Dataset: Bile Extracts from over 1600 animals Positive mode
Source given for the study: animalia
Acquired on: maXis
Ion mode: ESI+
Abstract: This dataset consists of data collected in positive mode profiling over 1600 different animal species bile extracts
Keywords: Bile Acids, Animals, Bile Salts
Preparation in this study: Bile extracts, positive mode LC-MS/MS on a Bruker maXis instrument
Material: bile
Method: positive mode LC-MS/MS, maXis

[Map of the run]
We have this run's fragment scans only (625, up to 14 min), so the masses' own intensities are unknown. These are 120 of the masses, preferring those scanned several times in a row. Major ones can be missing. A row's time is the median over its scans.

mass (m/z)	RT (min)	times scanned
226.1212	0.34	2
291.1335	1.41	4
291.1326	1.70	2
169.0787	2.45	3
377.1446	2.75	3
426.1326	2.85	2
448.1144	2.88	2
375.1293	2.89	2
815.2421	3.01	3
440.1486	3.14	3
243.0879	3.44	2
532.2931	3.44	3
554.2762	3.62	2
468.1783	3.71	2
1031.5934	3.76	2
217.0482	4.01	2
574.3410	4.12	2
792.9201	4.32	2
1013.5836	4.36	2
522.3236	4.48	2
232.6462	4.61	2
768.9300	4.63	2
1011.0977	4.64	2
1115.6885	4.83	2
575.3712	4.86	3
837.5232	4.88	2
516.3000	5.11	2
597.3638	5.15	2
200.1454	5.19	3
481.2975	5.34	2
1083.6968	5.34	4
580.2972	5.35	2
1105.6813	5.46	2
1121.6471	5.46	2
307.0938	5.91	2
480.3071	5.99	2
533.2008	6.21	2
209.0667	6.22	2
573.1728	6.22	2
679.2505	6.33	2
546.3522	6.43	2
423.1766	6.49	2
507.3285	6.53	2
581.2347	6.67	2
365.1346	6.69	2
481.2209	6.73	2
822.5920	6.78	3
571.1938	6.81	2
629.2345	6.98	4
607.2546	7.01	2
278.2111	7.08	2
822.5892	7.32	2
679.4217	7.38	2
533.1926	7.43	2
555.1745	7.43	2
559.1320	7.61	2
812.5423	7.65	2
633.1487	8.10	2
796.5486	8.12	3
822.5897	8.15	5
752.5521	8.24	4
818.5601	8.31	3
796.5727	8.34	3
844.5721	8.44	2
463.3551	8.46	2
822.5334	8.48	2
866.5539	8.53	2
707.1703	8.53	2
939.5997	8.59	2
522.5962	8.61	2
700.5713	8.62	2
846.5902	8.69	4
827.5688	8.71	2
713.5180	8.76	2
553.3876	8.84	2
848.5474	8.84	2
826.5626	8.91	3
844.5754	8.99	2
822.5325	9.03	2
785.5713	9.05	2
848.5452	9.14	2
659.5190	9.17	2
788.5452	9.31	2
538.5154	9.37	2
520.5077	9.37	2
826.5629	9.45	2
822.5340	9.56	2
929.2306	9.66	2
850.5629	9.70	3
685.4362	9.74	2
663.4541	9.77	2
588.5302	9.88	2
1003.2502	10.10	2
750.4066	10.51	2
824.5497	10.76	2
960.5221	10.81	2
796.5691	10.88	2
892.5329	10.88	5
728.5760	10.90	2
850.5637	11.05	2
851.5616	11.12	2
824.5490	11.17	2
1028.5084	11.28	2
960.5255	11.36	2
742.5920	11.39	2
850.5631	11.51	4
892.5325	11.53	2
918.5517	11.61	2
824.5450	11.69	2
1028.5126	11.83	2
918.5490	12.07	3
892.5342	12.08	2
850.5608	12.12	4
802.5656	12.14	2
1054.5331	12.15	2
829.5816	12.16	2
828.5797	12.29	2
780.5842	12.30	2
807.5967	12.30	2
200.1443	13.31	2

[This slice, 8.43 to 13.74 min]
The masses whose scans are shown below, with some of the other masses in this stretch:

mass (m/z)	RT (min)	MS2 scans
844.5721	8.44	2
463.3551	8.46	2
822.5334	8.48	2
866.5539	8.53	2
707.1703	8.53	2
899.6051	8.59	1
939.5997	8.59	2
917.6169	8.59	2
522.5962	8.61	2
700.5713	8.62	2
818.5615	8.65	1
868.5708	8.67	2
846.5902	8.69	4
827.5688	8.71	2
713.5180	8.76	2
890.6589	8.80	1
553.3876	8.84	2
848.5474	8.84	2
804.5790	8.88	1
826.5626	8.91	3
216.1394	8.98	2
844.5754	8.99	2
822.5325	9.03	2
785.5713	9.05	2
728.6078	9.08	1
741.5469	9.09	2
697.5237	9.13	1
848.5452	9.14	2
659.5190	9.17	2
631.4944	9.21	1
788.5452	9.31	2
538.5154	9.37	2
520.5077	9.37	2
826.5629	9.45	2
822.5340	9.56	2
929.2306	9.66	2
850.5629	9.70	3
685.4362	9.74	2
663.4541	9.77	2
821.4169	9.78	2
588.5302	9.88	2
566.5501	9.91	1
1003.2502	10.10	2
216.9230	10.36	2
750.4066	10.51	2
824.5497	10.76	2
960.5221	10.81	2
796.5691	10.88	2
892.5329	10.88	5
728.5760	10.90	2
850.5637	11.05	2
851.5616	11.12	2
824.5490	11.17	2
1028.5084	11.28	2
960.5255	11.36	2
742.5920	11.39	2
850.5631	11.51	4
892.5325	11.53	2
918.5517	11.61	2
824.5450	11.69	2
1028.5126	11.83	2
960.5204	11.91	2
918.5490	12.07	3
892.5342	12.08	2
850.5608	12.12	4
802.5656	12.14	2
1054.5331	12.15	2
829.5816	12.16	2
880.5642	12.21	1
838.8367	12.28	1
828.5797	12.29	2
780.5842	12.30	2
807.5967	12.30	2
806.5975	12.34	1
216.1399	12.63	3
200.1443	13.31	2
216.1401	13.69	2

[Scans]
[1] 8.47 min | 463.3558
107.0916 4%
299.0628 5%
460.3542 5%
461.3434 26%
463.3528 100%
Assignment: Ion formula probably C30H48NaO2+. Another ion of the same compound would help confirm this.

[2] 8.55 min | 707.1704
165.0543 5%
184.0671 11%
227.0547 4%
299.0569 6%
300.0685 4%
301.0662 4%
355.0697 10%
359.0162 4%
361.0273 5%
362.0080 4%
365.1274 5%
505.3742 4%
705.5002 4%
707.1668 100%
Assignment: Reads as siloxane background ion. This scan alone may not settle the call. Confidence 0.93.

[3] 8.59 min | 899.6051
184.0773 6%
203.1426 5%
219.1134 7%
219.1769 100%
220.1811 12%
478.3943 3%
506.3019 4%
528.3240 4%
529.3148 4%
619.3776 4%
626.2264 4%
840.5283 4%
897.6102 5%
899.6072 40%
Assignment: Ion formula probably C56H83O9+. Confidence 0.67.
Fragment ions:
203.1426: C14H19O+
219.1769: C15H23O+
899.6072: C56H83O9+ precursor
Possible structures for C56H84O10 [M+H-H2O]+ (probability):
CC(C)(C)c1cc(CCC(=O)OCC(CO)(COC(=O)CCc2cc(C(C)(C)C)c(O)c(C(C)(C)C)c2)COC(=O)CCc2cc(C(C)(C)C)c(O)c(C(C)(C)C)c2)cc(C(C)(C)C)c1O, p=32%
none of these, p=68%

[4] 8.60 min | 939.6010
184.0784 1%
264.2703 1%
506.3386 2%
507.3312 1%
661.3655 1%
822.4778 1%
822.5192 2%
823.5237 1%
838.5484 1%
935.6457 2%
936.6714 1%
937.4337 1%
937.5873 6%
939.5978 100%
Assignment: Ion formula probably C51H88O13P+. This scan alone may not settle the call.

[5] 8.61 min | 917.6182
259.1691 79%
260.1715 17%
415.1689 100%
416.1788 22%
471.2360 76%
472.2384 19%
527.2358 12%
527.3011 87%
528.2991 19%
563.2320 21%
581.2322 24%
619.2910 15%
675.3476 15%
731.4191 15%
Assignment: Likely CC(C)(C)c1cc(CCC(=O)OCC(CO)(COC(=O)CCc2cc(C(C)(C)C)c(O)c(C(C)(C)C)c2)COC(=O)CCc2cc(C(C)(C)C)c(O)c(C(C)(C)C)c2)cc(C(C)(C)C)c1O (C56H84O10, [M+H]+). Confidence 0.71.
Fragment ions:
259.1691: C17H23O2+
415.1689: C30H23O2+
527.3011: C31H43O7+
563.2320: C32H35O9+
581.2322: C32H37O10+
619.2910: C36H43O9+
675.3476: C40H51O9+
731.4191: C44H59O9+
Possible structures for C56H84O10 [M+H]+ (probability):
CC(C)(C)c1cc(CCC(=O)OCC(CO)(COC(=O)CCc2cc(C(C)(C)C)c(O)c(C(C)(C)C)c2)COC(=O)CCc2cc(C(C)(C)C)c(O)c(C(C)(C)C)c2)cc(C(C)(C)C)c1O, p=71%
none of these, p=29%

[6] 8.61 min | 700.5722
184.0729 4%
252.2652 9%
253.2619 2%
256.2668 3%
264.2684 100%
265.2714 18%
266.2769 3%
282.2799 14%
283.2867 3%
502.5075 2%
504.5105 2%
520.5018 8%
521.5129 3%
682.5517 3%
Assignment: Fragments are those of a hexosylceramide. Mass fits HexCer 18:1;O2/16:0, C40H77NO8, as [M+H]+.
Fragment ions:
264.2684: C18H34N+
282.2799: C18H36NO+

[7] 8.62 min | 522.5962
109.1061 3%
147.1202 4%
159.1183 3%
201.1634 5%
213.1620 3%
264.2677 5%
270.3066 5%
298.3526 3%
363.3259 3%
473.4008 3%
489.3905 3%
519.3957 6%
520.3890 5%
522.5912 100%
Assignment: Ion formula probably C36H76N+. This scan alone may not settle the call.

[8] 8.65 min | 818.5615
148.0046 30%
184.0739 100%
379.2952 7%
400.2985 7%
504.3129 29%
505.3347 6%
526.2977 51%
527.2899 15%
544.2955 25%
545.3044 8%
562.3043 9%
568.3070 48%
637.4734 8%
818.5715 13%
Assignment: Ion formula probably C45H82NNaO8P+. This scan alone may not settle the call. Confidence 0.83.
Fragment ions:
504.3129: C25H47NO7P+
505.3347: C26H50O7P+
526.2977: C27H45NO7P+
544.2955: C25H48NNaO8P+
818.5715: C45H82NNaO8P+ precursor

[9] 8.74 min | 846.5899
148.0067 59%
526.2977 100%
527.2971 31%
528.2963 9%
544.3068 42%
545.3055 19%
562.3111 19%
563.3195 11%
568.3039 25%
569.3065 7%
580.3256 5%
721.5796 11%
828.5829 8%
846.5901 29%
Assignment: Ion formula probably C47H86NNaO8P+.
Fragment ions:
526.2977: C27H45NO7P+
828.5829: C47H84NNaO7P+ loss of H2O
846.5901: C47H86NNaO8P+ precursor

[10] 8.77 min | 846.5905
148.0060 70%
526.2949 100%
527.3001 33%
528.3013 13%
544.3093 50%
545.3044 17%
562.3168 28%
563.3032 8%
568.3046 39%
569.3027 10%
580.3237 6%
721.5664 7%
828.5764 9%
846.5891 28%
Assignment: Ion formula probably C47H86NNaO8P+.
Fragment ions:
544.3093: C27H47NO8P+
846.5891: C47H86NNaO8P+ precursor

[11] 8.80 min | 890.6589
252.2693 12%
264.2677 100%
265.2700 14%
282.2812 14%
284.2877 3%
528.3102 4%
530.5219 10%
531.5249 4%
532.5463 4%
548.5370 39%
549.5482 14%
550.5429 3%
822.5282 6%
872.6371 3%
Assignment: Ion C48H92NO13+, likely [M+H]+ of C48H91NO13; structure open. Confidence 0.97. Class: Sphingolipids.
Fragment ions:
252.2693: C17H34N+
264.2677: C18H34N+
282.2812: C18H36NO+
548.5370: C36H70NO2+

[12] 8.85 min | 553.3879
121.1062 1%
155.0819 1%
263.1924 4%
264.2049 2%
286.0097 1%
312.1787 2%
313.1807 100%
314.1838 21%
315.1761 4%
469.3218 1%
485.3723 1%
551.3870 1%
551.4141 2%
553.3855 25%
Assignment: Ion C30H58NaO5S+, likely [M+Na]+ of C30H58O5S; structure open. Confidence 0.71.
Possible structures for C30H58O5S [M+Na]+ (probability):
Didodecyl 3,3'-sulphinylbispropionate, CCCCCCCCCCCCOC(=O)CC[S+]([O-])CCC(=O)OCCCCCCCCCCCC, p=37%
none of these, p=63%

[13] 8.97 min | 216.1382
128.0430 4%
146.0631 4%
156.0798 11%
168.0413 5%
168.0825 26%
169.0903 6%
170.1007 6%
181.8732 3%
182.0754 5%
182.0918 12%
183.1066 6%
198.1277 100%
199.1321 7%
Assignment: Ion C14H18NO+, likely [M+H]+ of C14H17NO; structure open. Confidence 0.92.
Fragment ions:
156.0798: C11H10N+ loss of C3H8O
168.0825: C12H10N+
198.1277: C14H16N+ loss of H2O

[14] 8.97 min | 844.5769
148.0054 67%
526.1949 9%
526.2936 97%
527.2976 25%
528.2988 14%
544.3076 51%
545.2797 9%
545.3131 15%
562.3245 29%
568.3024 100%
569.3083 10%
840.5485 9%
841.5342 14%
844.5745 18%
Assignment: Ion formula probably C47H84NNaO8P+.

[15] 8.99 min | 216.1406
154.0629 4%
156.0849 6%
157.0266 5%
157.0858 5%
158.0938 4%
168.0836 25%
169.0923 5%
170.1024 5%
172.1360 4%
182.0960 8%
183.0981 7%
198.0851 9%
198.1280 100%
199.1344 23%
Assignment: Ion C14H18NO+, likely [M+H]+ of C14H17NO; structure open. Confidence 0.92.
Fragment ions:
182.0960: C13H12N+
198.1280: C14H16N+ loss of H2O

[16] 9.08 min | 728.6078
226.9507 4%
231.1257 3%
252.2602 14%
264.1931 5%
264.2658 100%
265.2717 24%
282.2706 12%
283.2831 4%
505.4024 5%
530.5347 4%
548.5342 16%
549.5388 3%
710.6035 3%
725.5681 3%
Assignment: Likely the lipid HexCer 36:1;O2 (C42H81NO8, [M+H]+). Confidence 0.76.
Fragment ions:
264.2658: C18H34N+
530.5347: C36H68NO+

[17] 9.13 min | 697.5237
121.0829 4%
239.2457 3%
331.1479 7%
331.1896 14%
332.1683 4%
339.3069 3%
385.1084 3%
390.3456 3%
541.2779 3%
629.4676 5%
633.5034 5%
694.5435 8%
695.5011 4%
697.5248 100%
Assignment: Ion formula probably C37H75N2NaO6P+. This scan alone may not settle the call.

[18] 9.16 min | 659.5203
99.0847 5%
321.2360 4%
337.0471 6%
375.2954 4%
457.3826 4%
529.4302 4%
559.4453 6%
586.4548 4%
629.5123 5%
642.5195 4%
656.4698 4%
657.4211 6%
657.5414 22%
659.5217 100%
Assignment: The ion is C39H72NaO6+. This scan alone may not settle the call.

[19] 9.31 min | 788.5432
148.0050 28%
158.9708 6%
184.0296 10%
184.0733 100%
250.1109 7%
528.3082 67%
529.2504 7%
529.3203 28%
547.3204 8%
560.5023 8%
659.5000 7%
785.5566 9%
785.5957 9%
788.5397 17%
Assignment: Ion formula probably C42H79NO10P+. Confidence 0.52.
Fragment ions:
184.0733: C5H15NO4P+
528.3082: C27H47NO7P+
560.5023: C36H66NO3+
659.5000: C37H72O7P+
788.5397: C42H79NO10P+ precursor

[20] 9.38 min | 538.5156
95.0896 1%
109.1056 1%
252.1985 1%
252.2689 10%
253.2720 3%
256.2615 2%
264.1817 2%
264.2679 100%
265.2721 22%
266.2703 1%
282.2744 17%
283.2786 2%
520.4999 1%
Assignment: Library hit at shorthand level: Cer 18:1;O2/16:0 | C34H67NO3 | [M+H]+. Class: ceramide.
Fragment ions:
252.2689: C17H34N+
256.2615: C16H34NO+
264.2679: C18H34N+

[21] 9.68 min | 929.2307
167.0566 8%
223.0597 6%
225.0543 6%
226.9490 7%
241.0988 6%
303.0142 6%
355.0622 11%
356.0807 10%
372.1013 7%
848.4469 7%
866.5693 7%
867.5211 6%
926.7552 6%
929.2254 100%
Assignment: Reads as siloxane background ion. This scan alone may not settle the call. Confidence 0.93.

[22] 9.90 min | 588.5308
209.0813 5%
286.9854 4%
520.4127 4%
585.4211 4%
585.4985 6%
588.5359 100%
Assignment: Ion formula probably C38H70NO3+. This scan alone may not settle the call.

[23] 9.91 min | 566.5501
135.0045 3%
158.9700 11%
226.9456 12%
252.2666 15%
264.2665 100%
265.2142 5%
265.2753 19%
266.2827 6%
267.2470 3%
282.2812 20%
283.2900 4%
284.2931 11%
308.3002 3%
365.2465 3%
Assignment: Fragments are those of a ceramide. Mass fits Cer 18:1;O2/18:0, C36H71NO3, as [M+H]+.
Fragment ions:
252.2666: C17H34N+
264.2665: C18H34N+
265.2142: C17H29O2+
266.2827: C18H36N+
282.2812: C18H36NO+
284.2931: C18H38NO+

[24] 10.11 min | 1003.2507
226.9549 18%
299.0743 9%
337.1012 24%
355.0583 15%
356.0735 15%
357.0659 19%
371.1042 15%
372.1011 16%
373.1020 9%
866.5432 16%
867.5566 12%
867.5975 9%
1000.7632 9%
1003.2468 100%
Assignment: Reads as siloxane background ion. This scan alone may not settle the call. Confidence 0.93.

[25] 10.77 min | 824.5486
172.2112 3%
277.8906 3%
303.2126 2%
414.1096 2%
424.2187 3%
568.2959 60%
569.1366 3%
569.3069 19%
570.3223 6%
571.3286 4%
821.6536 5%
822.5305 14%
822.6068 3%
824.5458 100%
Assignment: Ion formula probably C45H79NO10P+. This scan alone may not settle the call.

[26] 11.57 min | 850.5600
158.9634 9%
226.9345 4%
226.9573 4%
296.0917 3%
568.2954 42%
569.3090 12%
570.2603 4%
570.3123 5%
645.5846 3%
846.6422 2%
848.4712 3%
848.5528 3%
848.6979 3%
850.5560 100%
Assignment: Ion formula probably C45H82NNaO10P+. Another ion of the same compound would help confirm this. Confidence 0.51.
Fragment ions:
568.2954: C27H48NNaO8P+
850.5560: C45H82NNaO10P+ precursor

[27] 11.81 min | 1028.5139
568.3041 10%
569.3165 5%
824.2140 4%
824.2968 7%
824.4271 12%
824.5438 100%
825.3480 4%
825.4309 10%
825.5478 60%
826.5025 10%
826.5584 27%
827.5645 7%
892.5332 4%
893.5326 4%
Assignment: Ion formula probably C48H79NNaO21+. Another ion of the same compound would help confirm this. Confidence 0.55.
Fragment ions:
568.3041: C27H47NNaO10+

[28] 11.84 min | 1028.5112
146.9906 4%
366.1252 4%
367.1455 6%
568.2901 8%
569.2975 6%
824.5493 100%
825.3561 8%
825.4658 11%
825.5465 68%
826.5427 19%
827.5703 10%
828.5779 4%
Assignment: Ion formula probably C48H79NNaO21+. Another ion of the same compound would help confirm this.

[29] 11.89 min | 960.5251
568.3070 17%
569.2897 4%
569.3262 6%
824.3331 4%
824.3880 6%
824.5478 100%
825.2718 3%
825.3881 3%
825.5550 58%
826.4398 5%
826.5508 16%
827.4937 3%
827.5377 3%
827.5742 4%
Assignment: Ion formula probably C47H78NO19+. This scan alone may not settle the call. Confidence 0.62.
Fragment ions:
568.3070: C29H46NO10+
569.3262: C30H49O10+
824.3880: C37H62NO19+

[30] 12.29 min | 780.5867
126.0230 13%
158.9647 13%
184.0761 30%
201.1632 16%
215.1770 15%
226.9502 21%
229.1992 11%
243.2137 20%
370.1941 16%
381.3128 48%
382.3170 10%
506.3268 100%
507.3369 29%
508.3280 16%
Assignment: Ion formula probably C45H83NO7P+.
Fragment ions:
184.0761: C12H10NO+
201.1632: C15H21+
215.1770: C16H23+
506.3268: C25H49NO7P+

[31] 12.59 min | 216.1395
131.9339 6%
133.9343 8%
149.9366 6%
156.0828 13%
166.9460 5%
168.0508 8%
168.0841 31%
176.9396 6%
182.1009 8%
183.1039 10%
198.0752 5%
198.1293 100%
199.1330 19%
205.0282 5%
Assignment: Losses from the precursor: H2O to 198.1293. Tentative formulas, best first: C11H22NOS+, score 0.20. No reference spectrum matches.

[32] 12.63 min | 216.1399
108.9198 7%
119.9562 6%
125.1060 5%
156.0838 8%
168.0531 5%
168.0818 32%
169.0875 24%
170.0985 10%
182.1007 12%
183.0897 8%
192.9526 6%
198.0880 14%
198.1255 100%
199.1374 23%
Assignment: Ion formula probably C14H18NO+. Confidence 0.63.
Fragment ions:
168.0818: C12H10N+
170.0985: C12H12N+ loss of C2H6O
198.1255: C14H16N+ loss of H2O

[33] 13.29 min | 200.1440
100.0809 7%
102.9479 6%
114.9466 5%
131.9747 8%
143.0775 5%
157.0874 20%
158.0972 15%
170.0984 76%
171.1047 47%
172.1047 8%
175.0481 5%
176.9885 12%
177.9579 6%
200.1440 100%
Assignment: Ion C14H18N+, likely [M+H]+ of C14H17N; structure open. Confidence 0.86.
Fragment ions:
158.0972: C11H12N+ loss of C3H6
170.0984: C12H12N+ loss of C2H6
200.1440: C14H18N+ precursor

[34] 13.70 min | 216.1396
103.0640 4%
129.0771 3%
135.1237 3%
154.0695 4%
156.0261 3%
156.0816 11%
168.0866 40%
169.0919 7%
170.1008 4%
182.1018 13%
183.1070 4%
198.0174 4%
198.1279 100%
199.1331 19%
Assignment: Ion C14H18NO+, likely [M+H]+ of C14H17NO; structure open. This scan alone may not settle the call. Confidence 0.87.
Fragment ions:
156.0816: C11H10N+ loss of C3H8O
198.1279: C14H16N+ loss of H2O

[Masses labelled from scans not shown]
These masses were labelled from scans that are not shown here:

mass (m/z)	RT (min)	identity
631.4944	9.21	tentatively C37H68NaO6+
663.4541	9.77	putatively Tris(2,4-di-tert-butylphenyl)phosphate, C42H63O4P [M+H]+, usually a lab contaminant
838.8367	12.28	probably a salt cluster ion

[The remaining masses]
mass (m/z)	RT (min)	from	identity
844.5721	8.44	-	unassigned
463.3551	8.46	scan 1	tentatively C30H48NaO2+
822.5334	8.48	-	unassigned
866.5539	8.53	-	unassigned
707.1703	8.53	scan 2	probably a siloxane background ion
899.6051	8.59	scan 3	tentatively C56H83O9+
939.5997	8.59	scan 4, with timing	tentatively C51H88O13P+, though it may just be [M+Na]+ of the molecule that gives 917.6169 (C56H84O10), usually a lab contaminant
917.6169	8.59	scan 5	likely CC(C)(C)c1cc(CCC(=O)OCC(CO)(COC(=O)CCc2cc(C(C)(C)C)c(O)c(C(C)(C)C)c2)COC(=O)CCc2cc(C(C)(C)C)c(O)c(C(C)(C)C)c2)cc(C(C)(C)C)c1O, C56H84O10 [M+H]+, usually a lab contaminant
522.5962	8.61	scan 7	tentatively C36H76N+
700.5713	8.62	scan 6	HexCer 18:1;O2/16:0, C40H77NO8 [M+H]+
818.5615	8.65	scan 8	tentatively C45H82NNaO8P+
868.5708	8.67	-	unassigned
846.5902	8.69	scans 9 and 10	tentatively C47H86NNaO8P+
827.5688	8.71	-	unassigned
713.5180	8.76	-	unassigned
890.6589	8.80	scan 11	probably C48H91NO13 [M+H]+
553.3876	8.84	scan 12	probably C30H58O5S [M+Na]+
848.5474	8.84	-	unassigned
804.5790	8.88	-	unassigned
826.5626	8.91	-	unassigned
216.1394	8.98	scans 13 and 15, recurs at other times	probably C14H17NO [M+H]+ (perhaps background, or a peak's tail)
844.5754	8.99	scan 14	tentatively C47H84NNaO8P+
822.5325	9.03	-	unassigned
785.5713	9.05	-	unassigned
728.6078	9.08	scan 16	likely HexCer 36:1;O2, C42H81NO8 [M+H]+
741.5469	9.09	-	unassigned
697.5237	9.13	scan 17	tentatively C37H75N2NaO6P+
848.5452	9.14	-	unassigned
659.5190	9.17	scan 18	probably C39H72NaO6+
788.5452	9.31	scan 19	tentatively C42H79NO10P+
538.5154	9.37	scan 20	putatively Cer 18:1;O2/16:0, C34H67NO3 [M+H]+
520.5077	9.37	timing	probably [M+H-H2O]+ of the molecule that gives 538.5154 (putatively Cer 18:1;O2/16:0)
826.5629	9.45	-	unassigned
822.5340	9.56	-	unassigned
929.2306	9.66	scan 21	probably a siloxane background ion
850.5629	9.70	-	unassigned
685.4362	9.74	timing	probably [M+Na]+ of the molecule that gives 663.4541 (putatively Tris(2,4-di-tert-butylphenyl)phosphate), usually a lab contaminant
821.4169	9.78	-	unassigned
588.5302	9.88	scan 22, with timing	tentatively C38H70NO3+, though it may just be [M+Na]+ of the molecule that gives 566.5501 (Cer 18:1;O2/18:0)
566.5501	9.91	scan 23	Cer 18:1;O2/18:0, C36H71NO3 [M+H]+
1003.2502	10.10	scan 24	probably a siloxane background ion
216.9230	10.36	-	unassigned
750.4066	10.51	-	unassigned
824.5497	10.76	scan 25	tentatively C45H79NO10P+
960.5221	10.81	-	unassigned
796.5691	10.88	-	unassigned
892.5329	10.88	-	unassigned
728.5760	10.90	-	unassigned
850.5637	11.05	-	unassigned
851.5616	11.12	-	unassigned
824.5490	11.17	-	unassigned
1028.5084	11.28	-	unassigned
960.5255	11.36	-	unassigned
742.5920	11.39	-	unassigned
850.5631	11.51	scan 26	tentatively C45H82NNaO10P+
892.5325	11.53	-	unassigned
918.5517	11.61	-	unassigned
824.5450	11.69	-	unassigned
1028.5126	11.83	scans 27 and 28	tentatively C48H79NNaO21+
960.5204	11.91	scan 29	tentatively C47H78NO19+
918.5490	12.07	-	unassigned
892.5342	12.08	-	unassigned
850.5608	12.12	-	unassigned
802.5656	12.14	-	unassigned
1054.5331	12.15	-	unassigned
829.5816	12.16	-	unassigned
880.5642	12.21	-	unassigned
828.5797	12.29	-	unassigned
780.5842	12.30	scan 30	tentatively C45H83NO7P+
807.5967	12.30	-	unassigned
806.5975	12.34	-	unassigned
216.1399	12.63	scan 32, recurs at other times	tentatively C14H18NO+ (perhaps background, or a peak's tail)
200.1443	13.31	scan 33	probably C14H17N [M+H]+
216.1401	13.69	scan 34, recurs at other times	probably C14H17NO [M+H]+ (perhaps background, or a peak's tail)

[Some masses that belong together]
- At 9.37 min, 2 masses probably come from one molecule, putatively Cer 18:1;O2/16:0 (C34H67NO3): 538.5154 [M+H]+ and 520.5077 [M+H-H2O]+.
- At 9.77 min, 2 masses probably come from one molecule, putatively Tris(2,4-di-tert-butylphenyl)phosphate (C42H63O4P), usually a lab contaminant: 663.4541 [M+H]+ and 685.4362 [M+Na]+.